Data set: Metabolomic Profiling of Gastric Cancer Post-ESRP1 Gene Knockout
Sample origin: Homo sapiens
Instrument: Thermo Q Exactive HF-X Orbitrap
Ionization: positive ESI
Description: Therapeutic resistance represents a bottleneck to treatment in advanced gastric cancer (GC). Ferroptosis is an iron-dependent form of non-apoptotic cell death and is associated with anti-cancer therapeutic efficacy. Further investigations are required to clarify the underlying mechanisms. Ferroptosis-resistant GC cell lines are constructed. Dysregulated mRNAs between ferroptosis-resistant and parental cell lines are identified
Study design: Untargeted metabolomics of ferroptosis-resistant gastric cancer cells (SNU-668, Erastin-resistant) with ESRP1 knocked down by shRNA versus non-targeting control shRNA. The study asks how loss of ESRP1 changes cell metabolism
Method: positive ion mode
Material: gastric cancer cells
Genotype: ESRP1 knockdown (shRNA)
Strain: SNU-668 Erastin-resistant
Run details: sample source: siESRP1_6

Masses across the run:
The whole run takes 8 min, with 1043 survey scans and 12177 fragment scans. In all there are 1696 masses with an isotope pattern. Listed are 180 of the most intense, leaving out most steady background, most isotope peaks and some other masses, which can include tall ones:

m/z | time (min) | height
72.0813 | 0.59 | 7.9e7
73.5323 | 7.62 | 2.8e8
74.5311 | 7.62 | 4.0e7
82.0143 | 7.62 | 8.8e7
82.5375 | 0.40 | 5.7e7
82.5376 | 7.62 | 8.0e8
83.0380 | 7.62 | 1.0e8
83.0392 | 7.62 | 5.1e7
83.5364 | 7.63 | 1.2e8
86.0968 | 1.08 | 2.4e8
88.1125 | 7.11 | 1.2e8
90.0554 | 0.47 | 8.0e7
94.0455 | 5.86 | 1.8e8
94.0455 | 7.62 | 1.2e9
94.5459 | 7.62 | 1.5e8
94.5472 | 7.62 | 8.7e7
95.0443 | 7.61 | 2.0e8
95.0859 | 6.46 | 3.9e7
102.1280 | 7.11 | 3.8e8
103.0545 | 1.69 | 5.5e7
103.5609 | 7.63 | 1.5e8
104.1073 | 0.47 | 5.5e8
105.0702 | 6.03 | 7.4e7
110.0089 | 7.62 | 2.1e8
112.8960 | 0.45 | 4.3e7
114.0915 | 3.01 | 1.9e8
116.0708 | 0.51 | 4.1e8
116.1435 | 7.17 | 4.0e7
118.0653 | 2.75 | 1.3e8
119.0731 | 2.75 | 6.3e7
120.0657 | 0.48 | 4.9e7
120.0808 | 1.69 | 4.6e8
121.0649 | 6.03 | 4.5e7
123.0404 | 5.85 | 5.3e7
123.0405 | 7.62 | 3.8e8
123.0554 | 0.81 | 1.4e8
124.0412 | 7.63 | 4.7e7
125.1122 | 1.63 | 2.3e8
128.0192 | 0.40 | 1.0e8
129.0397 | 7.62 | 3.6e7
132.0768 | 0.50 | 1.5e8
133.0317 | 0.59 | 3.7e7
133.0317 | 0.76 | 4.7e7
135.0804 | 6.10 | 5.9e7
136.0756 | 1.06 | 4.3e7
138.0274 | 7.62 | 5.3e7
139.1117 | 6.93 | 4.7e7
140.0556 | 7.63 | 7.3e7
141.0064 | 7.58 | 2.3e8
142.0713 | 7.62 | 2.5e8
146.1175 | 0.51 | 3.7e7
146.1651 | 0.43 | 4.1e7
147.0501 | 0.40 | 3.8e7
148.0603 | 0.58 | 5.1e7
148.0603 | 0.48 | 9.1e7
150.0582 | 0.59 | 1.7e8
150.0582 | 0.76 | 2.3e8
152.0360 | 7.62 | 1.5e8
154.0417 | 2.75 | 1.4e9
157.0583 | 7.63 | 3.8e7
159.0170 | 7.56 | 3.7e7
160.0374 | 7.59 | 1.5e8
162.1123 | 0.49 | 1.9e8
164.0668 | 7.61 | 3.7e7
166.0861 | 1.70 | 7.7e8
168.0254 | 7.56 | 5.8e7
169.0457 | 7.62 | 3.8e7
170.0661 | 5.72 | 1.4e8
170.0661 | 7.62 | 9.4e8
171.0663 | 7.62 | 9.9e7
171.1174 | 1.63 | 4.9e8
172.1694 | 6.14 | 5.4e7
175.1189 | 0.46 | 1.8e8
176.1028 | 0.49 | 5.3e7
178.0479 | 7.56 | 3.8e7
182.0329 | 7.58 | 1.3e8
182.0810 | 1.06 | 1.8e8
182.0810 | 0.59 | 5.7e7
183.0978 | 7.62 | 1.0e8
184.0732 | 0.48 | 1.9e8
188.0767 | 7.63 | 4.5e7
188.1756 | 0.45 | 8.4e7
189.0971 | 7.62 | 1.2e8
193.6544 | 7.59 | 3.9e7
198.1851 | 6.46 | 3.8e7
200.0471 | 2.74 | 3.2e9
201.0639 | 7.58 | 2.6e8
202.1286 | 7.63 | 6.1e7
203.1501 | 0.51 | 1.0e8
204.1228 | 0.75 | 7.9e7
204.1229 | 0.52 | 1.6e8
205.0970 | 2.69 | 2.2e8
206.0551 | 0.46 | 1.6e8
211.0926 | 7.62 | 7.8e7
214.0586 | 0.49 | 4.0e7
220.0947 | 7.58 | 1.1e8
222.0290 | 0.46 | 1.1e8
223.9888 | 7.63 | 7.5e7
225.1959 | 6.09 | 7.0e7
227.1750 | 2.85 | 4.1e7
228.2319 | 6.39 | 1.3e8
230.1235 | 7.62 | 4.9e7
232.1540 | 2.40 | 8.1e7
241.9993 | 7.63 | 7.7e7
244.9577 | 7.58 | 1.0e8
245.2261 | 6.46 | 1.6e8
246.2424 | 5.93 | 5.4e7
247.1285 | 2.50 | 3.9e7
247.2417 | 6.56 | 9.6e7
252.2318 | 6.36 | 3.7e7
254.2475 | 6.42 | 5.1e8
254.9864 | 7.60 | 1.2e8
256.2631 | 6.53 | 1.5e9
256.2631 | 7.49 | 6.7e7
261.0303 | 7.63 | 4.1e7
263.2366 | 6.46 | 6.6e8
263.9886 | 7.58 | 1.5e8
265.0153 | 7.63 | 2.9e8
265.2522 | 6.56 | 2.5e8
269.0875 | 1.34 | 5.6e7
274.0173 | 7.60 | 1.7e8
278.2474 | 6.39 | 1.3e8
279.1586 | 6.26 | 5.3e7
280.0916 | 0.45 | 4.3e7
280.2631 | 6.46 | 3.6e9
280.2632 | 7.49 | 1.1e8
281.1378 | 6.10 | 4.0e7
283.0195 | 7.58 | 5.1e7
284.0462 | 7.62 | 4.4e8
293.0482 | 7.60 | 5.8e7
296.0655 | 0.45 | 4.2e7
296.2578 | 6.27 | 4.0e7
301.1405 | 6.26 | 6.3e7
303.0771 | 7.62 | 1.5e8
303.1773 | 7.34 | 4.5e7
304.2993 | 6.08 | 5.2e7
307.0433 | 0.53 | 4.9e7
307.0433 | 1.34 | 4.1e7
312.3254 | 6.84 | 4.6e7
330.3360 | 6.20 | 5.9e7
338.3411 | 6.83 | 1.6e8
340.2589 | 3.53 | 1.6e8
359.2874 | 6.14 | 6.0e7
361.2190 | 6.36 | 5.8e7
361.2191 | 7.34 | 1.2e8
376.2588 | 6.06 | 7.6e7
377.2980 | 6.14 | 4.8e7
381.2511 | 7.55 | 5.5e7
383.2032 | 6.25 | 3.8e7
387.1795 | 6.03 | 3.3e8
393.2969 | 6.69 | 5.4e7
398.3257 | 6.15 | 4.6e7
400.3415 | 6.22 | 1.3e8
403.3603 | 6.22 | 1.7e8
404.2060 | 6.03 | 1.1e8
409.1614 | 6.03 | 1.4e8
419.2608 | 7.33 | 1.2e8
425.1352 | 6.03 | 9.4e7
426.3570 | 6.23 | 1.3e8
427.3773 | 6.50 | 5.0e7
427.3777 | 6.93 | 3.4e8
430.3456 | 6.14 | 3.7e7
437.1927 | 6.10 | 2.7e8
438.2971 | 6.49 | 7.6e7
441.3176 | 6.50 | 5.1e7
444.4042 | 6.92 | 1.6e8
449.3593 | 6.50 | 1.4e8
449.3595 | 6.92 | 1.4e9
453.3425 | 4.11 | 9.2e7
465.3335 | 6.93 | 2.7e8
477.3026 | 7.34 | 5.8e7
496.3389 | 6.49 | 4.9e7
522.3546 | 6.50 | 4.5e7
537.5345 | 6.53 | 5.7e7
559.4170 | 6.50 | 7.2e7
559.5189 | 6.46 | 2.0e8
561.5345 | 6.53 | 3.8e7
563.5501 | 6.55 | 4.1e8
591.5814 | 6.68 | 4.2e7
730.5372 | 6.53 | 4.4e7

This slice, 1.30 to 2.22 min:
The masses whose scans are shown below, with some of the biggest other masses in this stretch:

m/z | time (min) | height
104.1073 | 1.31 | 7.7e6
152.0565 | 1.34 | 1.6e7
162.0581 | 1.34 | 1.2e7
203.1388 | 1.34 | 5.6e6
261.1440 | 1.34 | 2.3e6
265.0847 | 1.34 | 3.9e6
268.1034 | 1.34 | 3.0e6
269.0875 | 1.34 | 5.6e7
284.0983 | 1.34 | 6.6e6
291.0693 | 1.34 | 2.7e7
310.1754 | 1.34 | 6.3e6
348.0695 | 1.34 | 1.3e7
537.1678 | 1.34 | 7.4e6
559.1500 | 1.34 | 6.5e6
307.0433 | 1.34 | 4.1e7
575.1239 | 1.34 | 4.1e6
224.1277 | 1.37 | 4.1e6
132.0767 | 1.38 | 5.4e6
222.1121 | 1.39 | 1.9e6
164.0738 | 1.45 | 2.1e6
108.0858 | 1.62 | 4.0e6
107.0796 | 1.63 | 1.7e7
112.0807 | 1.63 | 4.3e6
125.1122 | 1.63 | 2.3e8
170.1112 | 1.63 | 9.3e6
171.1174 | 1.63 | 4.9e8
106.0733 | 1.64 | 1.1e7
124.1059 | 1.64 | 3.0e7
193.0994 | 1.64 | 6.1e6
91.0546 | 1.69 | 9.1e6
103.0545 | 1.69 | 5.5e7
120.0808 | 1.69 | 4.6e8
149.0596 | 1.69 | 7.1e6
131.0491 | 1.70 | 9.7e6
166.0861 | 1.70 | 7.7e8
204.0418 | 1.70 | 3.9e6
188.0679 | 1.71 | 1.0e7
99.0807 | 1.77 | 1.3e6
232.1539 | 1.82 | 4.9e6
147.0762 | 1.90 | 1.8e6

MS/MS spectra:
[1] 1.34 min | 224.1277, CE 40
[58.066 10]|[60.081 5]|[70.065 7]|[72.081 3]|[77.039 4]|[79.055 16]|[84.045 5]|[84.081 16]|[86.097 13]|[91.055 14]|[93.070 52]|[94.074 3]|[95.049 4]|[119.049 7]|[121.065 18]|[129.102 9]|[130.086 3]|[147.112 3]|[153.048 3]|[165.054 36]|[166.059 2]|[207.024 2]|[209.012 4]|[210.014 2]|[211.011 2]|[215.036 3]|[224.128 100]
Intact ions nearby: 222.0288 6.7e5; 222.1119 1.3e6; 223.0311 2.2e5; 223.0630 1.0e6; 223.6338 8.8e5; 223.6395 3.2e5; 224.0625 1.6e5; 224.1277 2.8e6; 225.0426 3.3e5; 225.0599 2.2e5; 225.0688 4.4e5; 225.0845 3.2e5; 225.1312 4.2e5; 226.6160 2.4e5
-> Composition C12H18NO3+; not identified further. (p = 1.00).
Peak formulas, by exact mass: m/z 58.066 C3H8N+; m/z 60.081 C3H10N+; m/z 70.065 C4H8N+; m/z 72.081 C4H10N+; m/z 77.039 C6H5+; m/z 79.055 C6H7+; m/z 84.045 C4H6NO+; m/z 84.081 C5H10N+; m/z 86.097 C5H12N+; m/z 91.055 C7H7+; m/z 93.070 C7H9+; m/z 95.049 C6H7O+; m/z 119.049 C8H7O+; m/z 121.065 C8H9O+; m/z 130.086 C6H12NO2+ (C6H6O lost); m/z 165.054 C9H9O3+ (C3H9N lost); m/z 224.128 C12H18NO3+ (precursor)
Candidates for C12H18NO3 [M]+, with the chance of each: tyrosine betaine, C[N+](C)(C)C(Cc1ccc(O)cc1)C(=O)O: 0.10; C[N+](C)(C)CC(OC(=O)O)c1ccccc1 (in silico): 0.05; other: 0.85

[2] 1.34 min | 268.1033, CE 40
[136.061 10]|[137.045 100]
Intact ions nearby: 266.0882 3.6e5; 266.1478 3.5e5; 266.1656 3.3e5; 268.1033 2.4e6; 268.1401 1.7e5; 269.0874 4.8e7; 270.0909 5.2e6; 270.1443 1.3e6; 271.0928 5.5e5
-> Ion C10H14N5O4+, likely [M+H]+ of C10H13N5O4; structure open. (p = 0.99). Likely class: Purine nucleosides.
Peak formulas, by exact mass: m/z 136.061 C5H6N5+; m/z 137.045 C5H5N4O+
Candidates for C10H13N5O4 [M+H]+, with the chance of each: Adenosine, Nc1ncnc2c1ncn2C1OC(CO)C(O)C1O: 0.22; NCC1OC(n2cnc3c(=O)[nH]cnc32)C(O)C1O: 0.05; Nc1nncc2c1ncn2C1OC(CO)C(O)C1O: 0.03; NC1(n2cnc3c(=O)[nH]cnc32)OC(CO)CC1O: 0.03; other: 0.67

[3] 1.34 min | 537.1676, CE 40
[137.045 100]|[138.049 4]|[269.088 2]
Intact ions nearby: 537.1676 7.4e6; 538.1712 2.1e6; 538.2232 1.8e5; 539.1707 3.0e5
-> Composition C20H25N8O10+; not identified further. (p = 0.99)

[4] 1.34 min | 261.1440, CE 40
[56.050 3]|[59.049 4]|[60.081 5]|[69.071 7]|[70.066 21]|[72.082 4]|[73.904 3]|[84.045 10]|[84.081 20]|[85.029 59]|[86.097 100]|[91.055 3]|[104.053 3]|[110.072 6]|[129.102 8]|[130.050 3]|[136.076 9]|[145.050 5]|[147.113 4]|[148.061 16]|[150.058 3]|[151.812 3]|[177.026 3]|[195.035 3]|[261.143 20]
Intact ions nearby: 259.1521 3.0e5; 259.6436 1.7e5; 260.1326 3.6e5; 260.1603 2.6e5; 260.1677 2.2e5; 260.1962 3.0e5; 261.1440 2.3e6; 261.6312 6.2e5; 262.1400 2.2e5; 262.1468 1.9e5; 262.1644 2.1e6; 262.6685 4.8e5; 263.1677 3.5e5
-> C11H20N2O5, [M+H]+: Leu-Glu or an isomer (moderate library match). CC(C)CC(N)C(=O)NC(CCC(=O)O)C(=O)O. (Organic acids and derivatives / Carboxylic acids and derivatives).
Peak formulas, by exact mass: m/z 69.071 C5H9+; m/z 70.066 C4H8N+; m/z 72.082 C4H10N+; m/z 84.045 C4H6NO+; m/z 84.081 C5H10N+; m/z 85.029 C4H5O2+; m/z 86.097 C5H12N+; m/z 129.102 C6H13N2O+; m/z 130.050 C5H8NO3+; m/z 136.076 C8H10NO+; m/z 147.113 C6H15N2O2+; m/z 148.061 C5H10NO4+; m/z 261.143 C11H21N2O5+ (precursor)

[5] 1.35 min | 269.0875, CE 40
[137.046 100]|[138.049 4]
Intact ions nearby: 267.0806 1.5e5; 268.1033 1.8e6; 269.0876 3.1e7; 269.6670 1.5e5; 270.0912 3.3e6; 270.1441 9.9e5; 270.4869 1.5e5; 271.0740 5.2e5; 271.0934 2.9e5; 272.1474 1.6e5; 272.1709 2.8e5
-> C10H12N4O5, seen as [M+H]+; assigned to Inosine, O=c1nc[nH]c2c1ncn2C1OC(CO)C(O)C1O. (p = 0.91). Likely class: Purine nucleosides.
Peak formulas, by exact mass: m/z 137.046 C5H5N4O+ (piece *n1cnc2c(=O)nc[nH]c21)
Candidates for C10H12N4O5 [M+H]+, with the chance of each: Inosine, O=c1nc[nH]c2c1ncn2C1OC(CO)C(O)C1O: 0.91; other: 0.09

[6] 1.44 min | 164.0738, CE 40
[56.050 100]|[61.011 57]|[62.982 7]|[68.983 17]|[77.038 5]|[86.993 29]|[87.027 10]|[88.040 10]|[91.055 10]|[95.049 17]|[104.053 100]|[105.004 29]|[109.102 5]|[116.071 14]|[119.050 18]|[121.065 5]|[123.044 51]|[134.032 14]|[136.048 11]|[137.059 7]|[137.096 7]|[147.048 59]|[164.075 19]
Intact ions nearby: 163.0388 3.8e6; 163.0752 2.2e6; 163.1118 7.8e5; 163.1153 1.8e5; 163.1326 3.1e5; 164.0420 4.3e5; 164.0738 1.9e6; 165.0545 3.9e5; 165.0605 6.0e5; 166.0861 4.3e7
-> Composition C6H14NO2S+; not identified further. (p = 1.00). Likely class: Carboxylic acids and derivatives.
Peak formulas, by exact mass: m/z 56.050 C3H6N+; m/z 61.011 C2H5S+; m/z 87.027 C4H7S+ (C2H7NO2 lost); m/z 88.040 C3H6NO2+ (C3H8S lost); m/z 95.049 C6H7O+; m/z 104.053 C4H10NS+ (C2H4O2 lost); m/z 116.071 C5H10NO2+ (CH4S lost); m/z 147.048 C6H11O2S+ (NH3 lost); m/z 164.075 C6H14NO2S+ (precursor)

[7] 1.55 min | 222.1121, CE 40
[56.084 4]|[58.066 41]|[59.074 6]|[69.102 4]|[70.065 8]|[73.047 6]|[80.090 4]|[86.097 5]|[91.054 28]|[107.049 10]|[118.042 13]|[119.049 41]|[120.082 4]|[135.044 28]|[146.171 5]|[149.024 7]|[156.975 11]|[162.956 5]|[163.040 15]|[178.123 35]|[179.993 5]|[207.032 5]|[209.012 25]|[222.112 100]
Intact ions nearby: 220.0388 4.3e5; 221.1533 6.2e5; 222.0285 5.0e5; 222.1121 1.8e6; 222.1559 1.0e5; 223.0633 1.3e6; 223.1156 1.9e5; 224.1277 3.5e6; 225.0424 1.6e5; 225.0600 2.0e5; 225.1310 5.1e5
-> Composition C12H16NO3+; not identified further. (p = 1.00).
Peak formulas, by exact mass: m/z 58.066 C3H8N+; m/z 70.065 C4H8N+; m/z 86.097 C5H12N+; m/z 91.054 C7H7+; m/z 107.049 C7H7O+; m/z 118.042 C8H6O+•; m/z 119.049 C8H7O+; m/z 135.044 C8H7O2+ (C4H9NO lost); m/z 149.024 C8H5O3+ (C4H11N lost); m/z 163.040 C9H7O3+ (C3H9N lost); m/z 178.123 C11H16NO+ (CO2 lost); m/z 222.112 C12H16NO3+ (precursor)
Candidates for C12H16NO3 [M]+, with the chance of each: C[N+](C)(C)CC(=O)c1ccc(C(=O)O)cc1 (in silico): 0.14; C[N+](C)(C)C(C(=O)O)C(=O)c1ccccc1 (in silico): 0.03; other: 0.83

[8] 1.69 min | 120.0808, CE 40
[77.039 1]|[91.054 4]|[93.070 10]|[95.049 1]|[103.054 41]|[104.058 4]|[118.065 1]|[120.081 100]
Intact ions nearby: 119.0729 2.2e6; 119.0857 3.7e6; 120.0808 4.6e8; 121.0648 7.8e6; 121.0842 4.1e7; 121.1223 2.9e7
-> Composition C8H10N+; not identified further. May be an in-source fragment. (p = 1.00).
Peak formulas, by exact mass: m/z 91.054 C7H7+ (CH3N lost); m/z 93.070 C7H9+ (HCN lost); m/z 103.054 C8H7+ (NH3 lost); m/z 120.081 C8H10N+ (precursor)

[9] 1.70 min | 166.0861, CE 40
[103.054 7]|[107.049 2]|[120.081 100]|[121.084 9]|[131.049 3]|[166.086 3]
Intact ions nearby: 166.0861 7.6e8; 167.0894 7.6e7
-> Composition C9H12NO2+; not identified further. (p = 1.00). Likely class: Carboxylic acids and derivatives.
Peak formulas, by exact mass: m/z 103.054 C8H7+ (CH5NO2 lost); m/z 120.081 C8H10N+ (CH2O2 lost); m/z 166.086 C9H12NO2+ (precursor)

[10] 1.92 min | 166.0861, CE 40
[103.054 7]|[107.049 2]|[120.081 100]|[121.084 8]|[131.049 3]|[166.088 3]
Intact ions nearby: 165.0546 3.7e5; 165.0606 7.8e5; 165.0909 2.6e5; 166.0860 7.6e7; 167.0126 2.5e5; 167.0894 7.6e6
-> Level 2: Phenylalanine | C9H11NO2 | [M+H]+ | NC(Cc1ccccc1)C(=O)O. Belongs to Organic acids and derivatives / Carboxylic acids and derivatives.
Peak formulas, by exact mass: m/z 103.054 C8H7+ (CH5NO2 lost); m/z 107.049 C7H7O+ (C2H5NO lost); m/z 120.081 C8H10N+ (CH2O2 lost); m/z 131.049 C9H7O+ (H2O + NH3 lost); m/z 166.088 C9H12NO2+ (precursor)

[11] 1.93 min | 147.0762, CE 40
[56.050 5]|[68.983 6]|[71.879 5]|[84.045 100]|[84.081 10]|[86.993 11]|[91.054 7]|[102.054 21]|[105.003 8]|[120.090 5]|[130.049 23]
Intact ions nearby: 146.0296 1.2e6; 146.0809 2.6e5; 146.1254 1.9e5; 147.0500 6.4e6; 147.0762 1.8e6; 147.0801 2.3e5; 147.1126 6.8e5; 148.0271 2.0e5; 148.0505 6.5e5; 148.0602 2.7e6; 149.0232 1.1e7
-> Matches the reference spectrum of Glutamine. Formula C5H10N2O3, ion [M+H]+, structure N=C(O)CCC(N)C(=O)O. (Carboxylic acids and derivatives).
Peak formulas, by exact mass: m/z 56.050 C3H6N+ (C2H5NO3 lost); m/z 84.045 C4H6NO+ (CH5NO2 lost); m/z 102.054 C4H8NO2+ (CH3NO lost)

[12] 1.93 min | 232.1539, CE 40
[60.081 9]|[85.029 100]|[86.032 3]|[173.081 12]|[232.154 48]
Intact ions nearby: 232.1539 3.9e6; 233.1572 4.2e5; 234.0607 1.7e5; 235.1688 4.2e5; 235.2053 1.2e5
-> CAR 4:0, C11H21NO4, [M+H]+ (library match). Compound class: acylcarnitine.
Peak formulas, by exact mass: m/z 60.081 C3H10N+; m/z 85.029 C4H5O2+; m/z 173.081 C8H13O4+ (C3H9N lost); m/z 232.154 C11H22NO4+ (precursor)

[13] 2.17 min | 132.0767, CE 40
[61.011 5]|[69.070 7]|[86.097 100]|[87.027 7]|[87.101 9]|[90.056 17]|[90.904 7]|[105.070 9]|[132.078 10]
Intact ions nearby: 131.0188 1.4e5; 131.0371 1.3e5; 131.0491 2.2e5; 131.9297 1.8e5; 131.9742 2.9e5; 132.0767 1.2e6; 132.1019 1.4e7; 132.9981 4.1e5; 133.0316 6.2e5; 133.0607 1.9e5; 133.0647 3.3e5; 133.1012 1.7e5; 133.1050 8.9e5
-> Composition C4H10N3O2+; not identified further. Some main peaks are unassigned, so the spectrum may be mixed. The spectrum may be mixed.

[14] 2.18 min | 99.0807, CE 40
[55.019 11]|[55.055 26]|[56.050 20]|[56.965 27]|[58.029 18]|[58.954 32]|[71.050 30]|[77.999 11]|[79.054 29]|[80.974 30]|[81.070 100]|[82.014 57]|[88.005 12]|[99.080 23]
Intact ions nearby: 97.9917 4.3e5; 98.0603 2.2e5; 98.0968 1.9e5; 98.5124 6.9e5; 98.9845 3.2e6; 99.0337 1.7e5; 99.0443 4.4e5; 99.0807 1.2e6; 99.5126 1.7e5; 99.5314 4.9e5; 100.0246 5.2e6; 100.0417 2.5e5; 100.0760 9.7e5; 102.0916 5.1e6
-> Tentative composition C6H11O+. A better scan would help confirm this. The spectrum may be mixed.

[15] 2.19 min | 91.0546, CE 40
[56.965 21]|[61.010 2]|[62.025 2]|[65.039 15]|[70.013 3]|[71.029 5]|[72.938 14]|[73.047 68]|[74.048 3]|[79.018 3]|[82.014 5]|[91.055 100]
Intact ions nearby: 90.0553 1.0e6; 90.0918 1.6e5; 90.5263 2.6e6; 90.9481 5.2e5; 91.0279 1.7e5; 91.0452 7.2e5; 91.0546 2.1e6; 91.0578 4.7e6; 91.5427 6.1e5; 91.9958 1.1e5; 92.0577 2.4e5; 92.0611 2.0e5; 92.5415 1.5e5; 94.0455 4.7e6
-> Likely siloxane background ion. (p = 0.95) The spectrum may be mixed.

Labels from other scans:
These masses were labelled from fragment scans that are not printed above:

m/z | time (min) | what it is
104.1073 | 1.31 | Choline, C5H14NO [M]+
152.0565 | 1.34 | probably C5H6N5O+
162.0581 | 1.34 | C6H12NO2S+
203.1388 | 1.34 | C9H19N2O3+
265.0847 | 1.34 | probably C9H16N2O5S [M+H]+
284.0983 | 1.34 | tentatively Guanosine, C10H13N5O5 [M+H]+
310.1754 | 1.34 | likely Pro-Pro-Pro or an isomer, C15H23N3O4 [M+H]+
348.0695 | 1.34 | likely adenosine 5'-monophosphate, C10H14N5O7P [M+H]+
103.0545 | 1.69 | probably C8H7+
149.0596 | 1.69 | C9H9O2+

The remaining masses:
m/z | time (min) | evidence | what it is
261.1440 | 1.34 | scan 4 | tentatively Leu-Glu or an isomer, C11H20N2O5 [M+H]+
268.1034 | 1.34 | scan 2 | probably C10H13N5O4 [M+H]+
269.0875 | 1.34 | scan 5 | Inosine, C10H12N4O5 [M+H]+
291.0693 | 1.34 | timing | probably [M+Na]+ of the molecule that gives 269.0875 (Inosine)
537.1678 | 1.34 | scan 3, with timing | probably [2M+H]+ of the molecule that gives 269.0875 (Inosine)
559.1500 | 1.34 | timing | probably [2M+Na]+ of the molecule that gives 269.0875 (Inosine)
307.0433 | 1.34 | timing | probably [M+K]+ of the molecule that gives 269.0875 (Inosine)
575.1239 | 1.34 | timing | probably [2M+K]+ of the molecule that gives 269.0875 (Inosine)
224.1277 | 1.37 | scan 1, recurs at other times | C12H18NO3+ (perhaps background, or a peak's tail)
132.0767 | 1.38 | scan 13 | probably C4H10N3O2+ (the spectrum may be mixed)
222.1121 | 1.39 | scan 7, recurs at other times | C12H16NO3+ (perhaps background, or a peak's tail)
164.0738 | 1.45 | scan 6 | C6H14NO2S+
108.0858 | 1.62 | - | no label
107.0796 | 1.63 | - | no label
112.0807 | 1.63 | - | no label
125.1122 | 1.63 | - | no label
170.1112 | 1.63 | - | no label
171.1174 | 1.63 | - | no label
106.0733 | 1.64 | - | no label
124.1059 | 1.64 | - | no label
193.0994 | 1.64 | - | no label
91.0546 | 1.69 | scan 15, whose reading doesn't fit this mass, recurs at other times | no label (perhaps background, or a peak's tail)
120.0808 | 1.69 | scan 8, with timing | C8H10N+, probably an in-source fragment of the molecule that gives 166.0861 (putatively Phenylalanine)
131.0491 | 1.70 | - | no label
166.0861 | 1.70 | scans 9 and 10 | putatively Phenylalanine, C9H11NO2 [M+H]+
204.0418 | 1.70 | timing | probably [M+K]+ of the molecule that gives 166.0861 (putatively Phenylalanine)
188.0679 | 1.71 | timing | probably [M+Na]+ of the molecule that gives 166.0861 (putatively Phenylalanine)
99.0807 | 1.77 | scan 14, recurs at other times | tentatively C6H11O+ (the spectrum may be mixed) (perhaps background, or a peak's tail)
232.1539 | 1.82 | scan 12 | putatively CAR 4:0, C11H21NO4 [M+H]+
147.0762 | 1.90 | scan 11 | putatively Glutamine, C5H10N2O3 [M+H]+

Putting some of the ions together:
- At 1.34 min, 6 masses probably come from one molecule, Inosine (C10H12N4O5): 269.0875 [M+H]+, 291.0693 [M+Na]+, 307.0433 [M+K]+, 537.1678 [2M+H]+, 559.1500 [2M+Na]+ and 575.1239 [2M+K]+.
- At 1.70 min, 4 masses probably come from one molecule, putatively Phenylalanine (C9H11NO2): 166.0861 [M+H]+, 188.0679 [M+Na]+, 204.0418 [M+K]+ and 120.0808 fragment.